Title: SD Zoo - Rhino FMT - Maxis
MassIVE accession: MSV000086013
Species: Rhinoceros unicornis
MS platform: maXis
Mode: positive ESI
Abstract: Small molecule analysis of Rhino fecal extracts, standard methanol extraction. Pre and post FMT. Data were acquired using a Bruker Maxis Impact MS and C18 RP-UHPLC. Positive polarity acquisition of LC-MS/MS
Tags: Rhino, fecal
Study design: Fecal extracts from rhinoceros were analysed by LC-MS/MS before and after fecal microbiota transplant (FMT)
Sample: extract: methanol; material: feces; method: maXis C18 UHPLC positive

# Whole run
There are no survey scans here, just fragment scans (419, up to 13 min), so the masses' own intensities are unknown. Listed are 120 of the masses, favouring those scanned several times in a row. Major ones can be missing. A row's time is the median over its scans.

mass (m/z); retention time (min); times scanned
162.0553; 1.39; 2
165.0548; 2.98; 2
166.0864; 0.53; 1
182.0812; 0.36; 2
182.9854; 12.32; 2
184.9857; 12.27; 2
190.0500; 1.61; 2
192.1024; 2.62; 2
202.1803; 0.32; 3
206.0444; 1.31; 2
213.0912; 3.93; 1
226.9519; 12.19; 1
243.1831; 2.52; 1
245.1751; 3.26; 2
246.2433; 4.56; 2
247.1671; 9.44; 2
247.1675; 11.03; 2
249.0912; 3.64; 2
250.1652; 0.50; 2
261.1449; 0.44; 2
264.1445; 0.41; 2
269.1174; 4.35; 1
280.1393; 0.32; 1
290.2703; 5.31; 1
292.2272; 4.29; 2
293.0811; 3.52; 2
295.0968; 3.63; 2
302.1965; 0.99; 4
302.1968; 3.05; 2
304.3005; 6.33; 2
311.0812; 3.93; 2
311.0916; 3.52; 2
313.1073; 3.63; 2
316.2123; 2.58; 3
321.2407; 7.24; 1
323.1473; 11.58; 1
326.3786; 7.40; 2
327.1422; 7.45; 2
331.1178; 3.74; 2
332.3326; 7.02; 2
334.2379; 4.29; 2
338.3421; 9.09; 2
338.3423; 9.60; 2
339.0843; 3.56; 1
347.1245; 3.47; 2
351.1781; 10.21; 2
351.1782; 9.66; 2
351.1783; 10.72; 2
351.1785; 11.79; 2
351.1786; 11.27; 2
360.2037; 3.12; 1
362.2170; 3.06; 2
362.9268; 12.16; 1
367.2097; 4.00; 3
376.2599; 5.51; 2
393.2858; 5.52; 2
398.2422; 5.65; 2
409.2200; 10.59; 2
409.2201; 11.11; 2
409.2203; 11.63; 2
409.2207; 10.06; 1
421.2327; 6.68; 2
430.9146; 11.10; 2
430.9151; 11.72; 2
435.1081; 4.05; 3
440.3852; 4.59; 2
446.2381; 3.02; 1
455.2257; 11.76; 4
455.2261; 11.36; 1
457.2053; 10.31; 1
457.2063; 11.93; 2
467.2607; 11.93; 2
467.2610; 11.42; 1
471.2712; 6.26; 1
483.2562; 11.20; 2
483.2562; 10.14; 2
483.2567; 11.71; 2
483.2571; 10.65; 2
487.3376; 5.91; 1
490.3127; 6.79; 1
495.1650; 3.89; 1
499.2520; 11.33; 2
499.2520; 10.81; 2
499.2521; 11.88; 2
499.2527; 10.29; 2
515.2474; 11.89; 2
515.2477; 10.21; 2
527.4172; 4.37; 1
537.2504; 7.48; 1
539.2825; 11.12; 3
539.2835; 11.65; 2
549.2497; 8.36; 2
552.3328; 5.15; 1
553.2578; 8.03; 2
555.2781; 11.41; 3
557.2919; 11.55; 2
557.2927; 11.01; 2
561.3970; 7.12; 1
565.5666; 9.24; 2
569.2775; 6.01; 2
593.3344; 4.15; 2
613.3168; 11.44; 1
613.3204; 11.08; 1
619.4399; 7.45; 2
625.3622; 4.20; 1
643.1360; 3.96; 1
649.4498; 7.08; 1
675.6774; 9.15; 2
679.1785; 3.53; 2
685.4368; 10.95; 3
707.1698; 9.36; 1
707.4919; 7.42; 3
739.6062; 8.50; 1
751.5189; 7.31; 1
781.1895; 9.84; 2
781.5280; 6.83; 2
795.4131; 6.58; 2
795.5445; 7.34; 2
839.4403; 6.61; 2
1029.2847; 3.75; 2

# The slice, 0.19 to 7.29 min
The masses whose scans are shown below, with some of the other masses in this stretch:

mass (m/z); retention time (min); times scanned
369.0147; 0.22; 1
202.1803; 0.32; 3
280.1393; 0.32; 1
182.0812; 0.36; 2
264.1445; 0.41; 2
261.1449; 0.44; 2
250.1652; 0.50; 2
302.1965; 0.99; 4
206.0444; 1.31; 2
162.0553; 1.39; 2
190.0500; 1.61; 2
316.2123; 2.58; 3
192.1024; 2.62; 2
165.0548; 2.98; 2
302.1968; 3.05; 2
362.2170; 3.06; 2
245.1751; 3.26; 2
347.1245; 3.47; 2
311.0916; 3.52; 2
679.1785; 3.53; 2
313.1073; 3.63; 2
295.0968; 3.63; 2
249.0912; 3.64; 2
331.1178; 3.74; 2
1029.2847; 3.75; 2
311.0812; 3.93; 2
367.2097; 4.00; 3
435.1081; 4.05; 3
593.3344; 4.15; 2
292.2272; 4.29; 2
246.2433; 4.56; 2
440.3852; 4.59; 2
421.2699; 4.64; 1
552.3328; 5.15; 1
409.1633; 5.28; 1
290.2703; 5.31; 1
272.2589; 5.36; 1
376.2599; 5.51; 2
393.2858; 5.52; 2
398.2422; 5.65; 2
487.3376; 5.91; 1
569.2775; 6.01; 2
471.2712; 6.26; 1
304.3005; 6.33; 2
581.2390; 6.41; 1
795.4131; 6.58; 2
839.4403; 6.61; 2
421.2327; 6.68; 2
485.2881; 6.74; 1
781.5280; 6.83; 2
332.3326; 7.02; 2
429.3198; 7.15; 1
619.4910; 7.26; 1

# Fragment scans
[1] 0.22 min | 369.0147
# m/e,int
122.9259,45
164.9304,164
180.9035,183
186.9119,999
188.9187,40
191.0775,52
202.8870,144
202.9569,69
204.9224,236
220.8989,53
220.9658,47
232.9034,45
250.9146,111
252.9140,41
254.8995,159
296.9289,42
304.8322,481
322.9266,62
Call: Reads as inorganic or metal-containing ion. Estimated probability 0.80.

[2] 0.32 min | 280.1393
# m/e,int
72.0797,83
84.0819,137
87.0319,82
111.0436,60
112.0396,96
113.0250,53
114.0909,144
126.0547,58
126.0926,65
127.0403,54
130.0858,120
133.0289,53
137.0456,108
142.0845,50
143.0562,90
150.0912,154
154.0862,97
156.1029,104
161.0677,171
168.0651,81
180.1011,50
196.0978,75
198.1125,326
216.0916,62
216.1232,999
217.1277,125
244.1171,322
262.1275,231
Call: The ion is C11H22NO7+. A better scan would help confirm this. Estimated probability 0.95.
Fragment ions: 84.0819 C5H10N+; 111.0436 C6H7O2+; 112.0396 C5H6NO2+; 114.0909 C6H12NO+; 126.0547 C6H8NO2+; 126.0926 C7H12NO+; 127.0403 C6H7O3+; 130.0858 C6H12NO2+; 133.0289 C8H5O2+; 137.0456 C4H9O5+; 150.0912 C9H12NO+; 154.0862 C8H12NO2+; 156.1029 C8H14NO2+; 168.0651 C8H10NO3+; 196.0978 C10H14NO3+; 198.1125 C10H16NO3+; 216.1232 C10H18NO4+ (CH2O2 + H2O lost)
Candidates for C11H21NO7 [M+H]+, with the chance of each: CC(C)C(NCC(=O)C(O)C(O)C(O)CO)C(=O)O: 19%; N-(1-deoxy-fructopyranos-1-yl)-valine betaine, CC(C)C(NCC1(O)OCC(O)C(O)C1O)C(=O)O: 8%; N-(1-Deoxy-1-fructosyl)valine, CC(C)C(NCC1(O)OC(CO)C(O)C1O)C(=O)O: 5%; none of these: 68%

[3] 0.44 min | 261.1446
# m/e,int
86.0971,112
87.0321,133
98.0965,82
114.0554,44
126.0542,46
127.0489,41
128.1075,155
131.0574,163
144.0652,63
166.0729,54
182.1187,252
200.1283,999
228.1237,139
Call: Ion formula probably C11H21N2O5+. Estimated probability 0.86.
Fragment ions: 86.0971 C5H12N+; 98.0965 C6H12N+; 114.0554 C5H8NO2+; 128.1075 C7H14NO+; 144.0652 C6H10NO3+; 182.1187 C10H16NO2+ (CH5NO3 lost); 200.1283 C10H18NO3+ (CH3NO2 lost)

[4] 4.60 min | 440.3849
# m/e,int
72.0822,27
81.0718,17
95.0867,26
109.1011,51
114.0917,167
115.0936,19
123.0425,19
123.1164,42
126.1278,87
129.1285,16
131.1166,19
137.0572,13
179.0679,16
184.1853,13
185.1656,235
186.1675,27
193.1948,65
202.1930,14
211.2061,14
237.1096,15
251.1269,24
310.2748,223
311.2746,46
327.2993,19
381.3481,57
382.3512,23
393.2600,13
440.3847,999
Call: Ion formula probably C25H50N3O3+. Estimated probability 0.54.
Fragment ions: 95.0867 C7H11+; 109.1011 C8H13+; 114.0917 C6H12NO+; 123.1164 C9H15+; 126.1278 C8H16N+; 129.1285 C8H17O+; 185.1656 C10H21N2O+; 193.1948 C14H25+; 211.2061 C14H27O+; 310.2748 C19H36NO2+; 311.2746 C23H35+; 381.3481 C23H45N2O2+ (C2H5NO lost); 440.3847 C25H50N3O3+ precursor

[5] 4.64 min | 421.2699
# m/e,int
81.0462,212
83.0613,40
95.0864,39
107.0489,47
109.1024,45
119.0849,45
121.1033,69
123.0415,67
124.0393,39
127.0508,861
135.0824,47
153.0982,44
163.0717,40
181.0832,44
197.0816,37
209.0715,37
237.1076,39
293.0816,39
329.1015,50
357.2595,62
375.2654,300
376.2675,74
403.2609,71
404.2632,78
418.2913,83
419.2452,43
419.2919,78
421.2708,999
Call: The ion is C23H37N2O5+. A better scan would help confirm this. Estimated probability 0.93.
Fragment ions: 83.0613 C4H7N2+; 95.0864 C7H11+; 107.0489 C7H7O+; 109.1024 C8H13+; 119.0849 C9H11+; 124.0393 C6H6NO2+; 127.0508 C5H7N2O2+; 163.0717 C5H11N2O4+; 181.0832 C5H13N2O5+; 197.0816 C10H13O4+; 209.0715 C13H9N2O+; 375.2654 C22H35N2O3+ (CH2O2 lost); 403.2609 C23H35N2O4+ (H2O lost); 421.2708 C23H37N2O5+ precursor

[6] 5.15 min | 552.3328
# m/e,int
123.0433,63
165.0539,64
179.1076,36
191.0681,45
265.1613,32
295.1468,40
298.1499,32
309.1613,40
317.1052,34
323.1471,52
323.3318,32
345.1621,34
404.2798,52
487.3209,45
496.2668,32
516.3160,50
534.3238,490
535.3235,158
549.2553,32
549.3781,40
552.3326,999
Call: Ion formula probably C33H46NO6+. A better scan would help confirm this. Estimated probability 0.81.
Fragment ions: 179.1076 C11H15O2+; 404.2798 C24H38NO4+; 534.3238 C33H44NO5+ (H2O lost); 552.3326 C33H46NO6+ precursor

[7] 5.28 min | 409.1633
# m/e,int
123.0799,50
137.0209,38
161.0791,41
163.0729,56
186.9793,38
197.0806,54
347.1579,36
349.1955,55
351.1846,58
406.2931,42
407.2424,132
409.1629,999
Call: Ion formula probably C22H26NaO6+. A better scan would help confirm this.

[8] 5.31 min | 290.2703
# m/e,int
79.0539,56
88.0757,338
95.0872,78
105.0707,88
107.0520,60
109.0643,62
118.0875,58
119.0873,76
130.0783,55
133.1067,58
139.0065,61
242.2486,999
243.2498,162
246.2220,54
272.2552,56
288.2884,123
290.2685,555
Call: Ion formula probably C16H36NO3+. A better scan would help confirm this. Estimated probability 0.82.
Fragment ions: 79.0539 C6H7+; 88.0757 C4H10NO+; 105.0707 C8H9+; 109.0643 C7H9O+; 118.0875 C5H12NO2+; 242.2486 C15H32NO+ (CH4O2 lost); 290.2685 C16H36NO3+ precursor

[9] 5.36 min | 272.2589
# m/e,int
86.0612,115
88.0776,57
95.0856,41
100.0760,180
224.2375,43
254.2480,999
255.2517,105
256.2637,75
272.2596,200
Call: Ion C16H34NO2+, likely [M+H]+ of C16H33NO2; structure open. Estimated probability 0.79.
Fragment ions: 86.0612 C4H8NO+; 95.0856 C7H11+; 100.0760 C5H10NO+; 224.2375 C15H30N+ (CH4O2 lost); 254.2480 C16H32NO+ (H2O lost); 272.2596 C16H34NO2+ precursor
Candidates for C16H33NO2 [M+H]+, with the chance of each: CCCCCCCCCCCCN1CCOC(O)C1 (in silico): 11%; none of these: 89%

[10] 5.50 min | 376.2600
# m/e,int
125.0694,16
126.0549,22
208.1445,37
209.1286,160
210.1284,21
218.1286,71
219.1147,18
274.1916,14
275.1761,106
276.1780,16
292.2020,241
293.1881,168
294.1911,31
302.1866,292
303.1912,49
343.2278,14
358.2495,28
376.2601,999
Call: [M+H]+ of C21H33N3O3, probably CC(C)(C)C(=O)Nc1cc(NC(=O)C(C)(C)C)cc(NC(=O)C(C)(C)C)c1. Estimated probability 0.71. Likely class: Benzene and substituted derivatives.
Fragment ions: 126.0549 C6H8NO2+; 208.1445 C11H18N3O+; 209.1286 C11H17N2O2+; 218.1286 C12H16N3O+; 274.1916 C16H24N3O+; 275.1761 C16H23N2O2+; 292.2020 C16H26N3O2+ (C5H8O lost); 302.1866 C17H24N3O2+ (C4H10O lost); 358.2495 C21H32N3O2+ (H2O lost); 376.2601 C21H34N3O3+ precursor
Candidates for C21H33N3O3 [M+H]+, with the chance of each: CC(C)(C)C(=O)Nc1cc(NC(=O)C(C)(C)C)cc(NC(=O)C(C)(C)C)c1: 71%; none of these: 29%

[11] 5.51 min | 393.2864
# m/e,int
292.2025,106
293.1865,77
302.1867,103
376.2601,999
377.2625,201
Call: Elutes with scan 10, and together they fit one molecule, C21H33N3O3, as [M+H]+ there and [M+NH4]+ here. Tentatively CC(C)(C)C(=O)Nc1cc(NC(=O)C(C)(C)C)cc(NC(=O)C(C)(C)C)c1 (C21H33N3O3, [M+NH4]+). Estimated probability 0.67. Likely class: Benzene and substituted derivatives.
Fragment ions: 292.2025 C16H26N3O2+; 293.1865 C16H25N2O3+; 376.2601 C21H34N3O3+ (NH3 lost)
Candidates for C21H33N3O3 [M+NH4]+, with the chance of each: CC(C)(C)C(=O)Nc1cc(NC(=O)C(C)(C)C)cc(NC(=O)C(C)(C)C)c1: 67%; N-[3,5-bis(2-methylbutanoylamino)phenyl]-2-methylbutanamide, CCC(C)C(=O)Nc1cc(NC(=O)C(C)CC)cc(NC(=O)C(C)CC)c1: 5%; none of these: 28%

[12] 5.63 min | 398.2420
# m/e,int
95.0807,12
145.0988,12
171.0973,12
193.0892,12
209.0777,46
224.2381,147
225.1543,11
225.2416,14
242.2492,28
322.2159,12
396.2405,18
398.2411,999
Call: Ion formula probably C21H33N3NaO3+. This ion alone may not settle the call. Estimated probability 0.66.
Fragment ions: 224.2381 C15H30N+; 322.2159 C20H29NNaO+ (CH4N2O2 lost); 398.2411 C21H33N3NaO3+ precursor

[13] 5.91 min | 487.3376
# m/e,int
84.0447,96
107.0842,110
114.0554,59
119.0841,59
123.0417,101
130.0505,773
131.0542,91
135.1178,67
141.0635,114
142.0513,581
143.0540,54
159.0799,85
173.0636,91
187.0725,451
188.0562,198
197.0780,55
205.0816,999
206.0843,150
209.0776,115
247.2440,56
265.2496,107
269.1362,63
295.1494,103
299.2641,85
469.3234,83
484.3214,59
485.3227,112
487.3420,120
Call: Ion C25H47N2O7+, likely [M+H]+ of C25H46N2O7; structure open. Estimated probability 0.80. Likely class: Carboxylic acids and derivatives.
Fragment ions: 84.0447 C4H6NO+; 114.0554 C5H8NO2+; 130.0505 C5H8NO3+; 135.1178 C10H15+; 159.0799 C11H11O+; 187.0725 C7H11N2O4+; 188.0562 C7H10NO5+; 197.0780 C5H13N2O6+; 205.0816 C7H13N2O5+; 209.0776 C6H13N2O6+; 487.3420 C25H47N2O7+ precursor
Candidates for C25H46N2O7 [M+H]+, with the chance of each: CCCCCCC(O)CCCCCCCCCCC(=O)NC(CCC(=O)NCC(=O)O)C(=O)O (in silico): 17%; none of these: 83%

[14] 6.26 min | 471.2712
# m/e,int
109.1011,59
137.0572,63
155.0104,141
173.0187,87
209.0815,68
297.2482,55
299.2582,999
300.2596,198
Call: Tentatively the lipid LPG 15:0 (C21H43O9P, [M+H]+). A better scan would help confirm this. Estimated probability 0.69.
Fragment ions: 109.1011 C8H13+; 155.0104 C3H8O5P+; 209.0815 C11H13O4+; 299.2582 C18H35O3+

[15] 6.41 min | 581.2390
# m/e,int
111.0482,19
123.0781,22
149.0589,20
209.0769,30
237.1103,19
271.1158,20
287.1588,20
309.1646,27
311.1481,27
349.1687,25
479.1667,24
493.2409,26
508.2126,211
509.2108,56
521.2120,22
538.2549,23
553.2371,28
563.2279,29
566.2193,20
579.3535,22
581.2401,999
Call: The ion is C33H33N4O6+. A better scan would help confirm this. Estimated probability 0.93.
Fragment ions: 209.0769 C6H13N2O6+; 309.1646 C24H21+; 311.1481 C14H21N3O5+•; 349.1687 C22H23NO3+•; 508.2126 C32H30NO5+ (CH3N3O lost); 563.2279 C33H31N4O5+ (H2O lost); 581.2401 C33H33N4O6+ precursor
Candidates for C33H32N4O6 [M+H]+, with the chance of each: CCC1=C(C)c2cc3nc(cc4[nH]c(c5c6[nH]c(cc1n2)c(C)c6C(=O)OC5=O)C(CCC(=O)O)C4C)C(C)=C3C(C)=O: 10%; CCC1=C(C)c2cc3nc(cc4[nH]c(c5c6[nH]c(cc1n2)c(C)c6C(=O)OC5=O)C(CCC(=O)OC)C4C)C(C)=C3C=O: 9%; CCC1=C(C)c2cc3nc(cc4[nH]c(c5c6[nH]c(cc1n2)c(C)c6OC(=O)C5=O)C(CCC(=O)O)C4C)C(C)=C3C1CO1 (in silico): 5%; none of these: 76%

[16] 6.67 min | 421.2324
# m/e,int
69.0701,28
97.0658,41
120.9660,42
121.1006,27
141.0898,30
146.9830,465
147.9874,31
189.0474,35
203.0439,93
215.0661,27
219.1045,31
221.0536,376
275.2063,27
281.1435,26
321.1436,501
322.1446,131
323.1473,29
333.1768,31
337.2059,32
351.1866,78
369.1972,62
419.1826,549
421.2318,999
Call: The ion is C18H39NaO7P+. A better scan would help confirm this.

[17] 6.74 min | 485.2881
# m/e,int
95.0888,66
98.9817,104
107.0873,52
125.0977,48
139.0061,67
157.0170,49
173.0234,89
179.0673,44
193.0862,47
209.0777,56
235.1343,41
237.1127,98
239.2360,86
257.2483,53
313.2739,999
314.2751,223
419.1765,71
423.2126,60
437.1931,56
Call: Likely the lipid LPG 16:0 (C22H45O9P, [M+H]+). Estimated probability 0.87.
Fragment ions: 193.0862 C11H13O3+; 235.1343 C14H19O3+; 257.2483 C16H33O2+; 313.2739 C19H37O3+

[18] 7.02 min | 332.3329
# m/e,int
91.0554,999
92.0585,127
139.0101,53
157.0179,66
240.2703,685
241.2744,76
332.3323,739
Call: [M]+ of C23H42N; probably Benzyl-dimethyl-tetradecylammonium, CCCCCCCCCCCCCC[N+](C)(C)Cc1ccccc1 or a near isomer. Estimated probability 0.86. Likely class: Benzene and substituted derivatives. A better scan would help confirm this.
Fragment ions: 91.0554 C7H7+; 332.3323 C23H42N+ precursor

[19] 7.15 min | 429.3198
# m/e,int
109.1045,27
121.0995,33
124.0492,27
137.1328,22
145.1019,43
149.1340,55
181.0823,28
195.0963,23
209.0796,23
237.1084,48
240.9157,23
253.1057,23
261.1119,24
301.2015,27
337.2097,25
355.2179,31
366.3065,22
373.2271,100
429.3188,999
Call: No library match. No confident formula. Small ions: 145.1019 C11H13+, 137.1328 C10H17+.

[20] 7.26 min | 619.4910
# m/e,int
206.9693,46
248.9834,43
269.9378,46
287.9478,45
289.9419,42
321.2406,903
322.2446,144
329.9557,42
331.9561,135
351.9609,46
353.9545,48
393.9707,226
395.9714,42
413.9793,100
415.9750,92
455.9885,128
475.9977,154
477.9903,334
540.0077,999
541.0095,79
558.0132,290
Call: The ion is C36H68NaO6+. A better scan would help confirm this. Some main peaks are unassigned, so the spectrum may be mixed.

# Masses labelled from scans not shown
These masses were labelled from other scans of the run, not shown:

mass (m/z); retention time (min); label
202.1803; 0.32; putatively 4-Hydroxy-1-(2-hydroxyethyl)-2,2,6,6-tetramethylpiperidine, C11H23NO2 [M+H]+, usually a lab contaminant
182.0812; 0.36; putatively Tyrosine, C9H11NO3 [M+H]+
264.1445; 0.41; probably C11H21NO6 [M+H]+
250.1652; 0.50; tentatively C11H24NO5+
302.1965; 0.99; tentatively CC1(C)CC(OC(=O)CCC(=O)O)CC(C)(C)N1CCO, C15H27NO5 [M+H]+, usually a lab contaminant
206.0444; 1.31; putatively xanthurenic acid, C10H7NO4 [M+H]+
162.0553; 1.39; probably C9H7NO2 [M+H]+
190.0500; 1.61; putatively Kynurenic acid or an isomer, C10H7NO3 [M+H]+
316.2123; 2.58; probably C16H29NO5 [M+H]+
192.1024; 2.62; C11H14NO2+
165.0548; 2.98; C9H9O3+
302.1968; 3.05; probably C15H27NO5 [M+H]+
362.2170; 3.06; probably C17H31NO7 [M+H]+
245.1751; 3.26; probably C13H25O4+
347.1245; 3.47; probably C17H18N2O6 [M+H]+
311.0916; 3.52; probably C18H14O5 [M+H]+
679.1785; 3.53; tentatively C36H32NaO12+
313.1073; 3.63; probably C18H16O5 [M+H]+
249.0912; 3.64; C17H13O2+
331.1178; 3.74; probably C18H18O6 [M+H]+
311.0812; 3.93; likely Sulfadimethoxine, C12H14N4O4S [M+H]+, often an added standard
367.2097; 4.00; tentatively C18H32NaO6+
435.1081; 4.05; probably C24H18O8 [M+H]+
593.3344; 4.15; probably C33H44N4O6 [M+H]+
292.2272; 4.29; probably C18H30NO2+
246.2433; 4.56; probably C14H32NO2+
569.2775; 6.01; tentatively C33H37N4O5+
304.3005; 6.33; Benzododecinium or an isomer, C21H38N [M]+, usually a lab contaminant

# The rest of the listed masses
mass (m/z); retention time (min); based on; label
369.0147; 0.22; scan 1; probably an inorganic or metal-containing ion
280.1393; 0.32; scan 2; probably C11H22NO7+
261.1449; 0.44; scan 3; tentatively C11H21N2O5+
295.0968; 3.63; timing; probably [M+H-H2O]+ of the molecule that gives 313.1073 (C18H16O5)
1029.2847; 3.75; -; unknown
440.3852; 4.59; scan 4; tentatively C25H50N3O3+
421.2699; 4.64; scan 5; probably C23H37N2O5+
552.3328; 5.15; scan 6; tentatively C33H46NO6+
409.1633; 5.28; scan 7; tentatively C22H26NaO6+
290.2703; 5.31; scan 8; tentatively C16H36NO3+
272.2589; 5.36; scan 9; probably C16H33NO2 [M+H]+
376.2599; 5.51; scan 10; likely CC(C)(C)C(=O)Nc1cc(NC(=O)C(C)(C)C)cc(NC(=O)C(C)(C)C)c1, C21H33N3O3 [M+H]+, usually a lab contaminant
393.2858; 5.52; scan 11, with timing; probably [M+NH4]+ of the molecule that gives 376.2599 (C21H33N3O3), usually a lab contaminant
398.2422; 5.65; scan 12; tentatively C21H33N3NaO3+
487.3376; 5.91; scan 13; probably C25H46N2O7 [M+H]+
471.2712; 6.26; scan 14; tentatively LPG 15:0, C21H43O9P [M+H]+
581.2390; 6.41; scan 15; probably C33H33N4O6+
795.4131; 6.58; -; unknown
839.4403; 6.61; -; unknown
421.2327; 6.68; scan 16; probably C18H39NaO7P+
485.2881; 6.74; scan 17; likely LPG 16:0, C22H45O9P [M+H]+
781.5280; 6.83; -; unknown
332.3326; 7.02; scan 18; likely Benzyl-dimethyl-tetradecylammonium or an isomer, C23H42N [M]+, usually a lab contaminant
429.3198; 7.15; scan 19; unknown
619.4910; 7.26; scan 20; probably C36H68NaO6+ (the spectrum may be mixed)

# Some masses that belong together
- At 3.63 min, 2 masses probably come from one molecule, C18H16O5: 313.1073 [M+H]+ and 295.0968 [M+H-H2O]+.
- At 5.51 min, 2 masses probably come from one molecule, likely CC(C)(C)C(=O)Nc1cc(NC(=O)C(C)(C)C)cc(NC(=O)C(C)(C)C)c1 (C21H33N3O3), usually a lab contaminant: 376.2599 [M+H]+ and 393.2858 [M+NH4]+.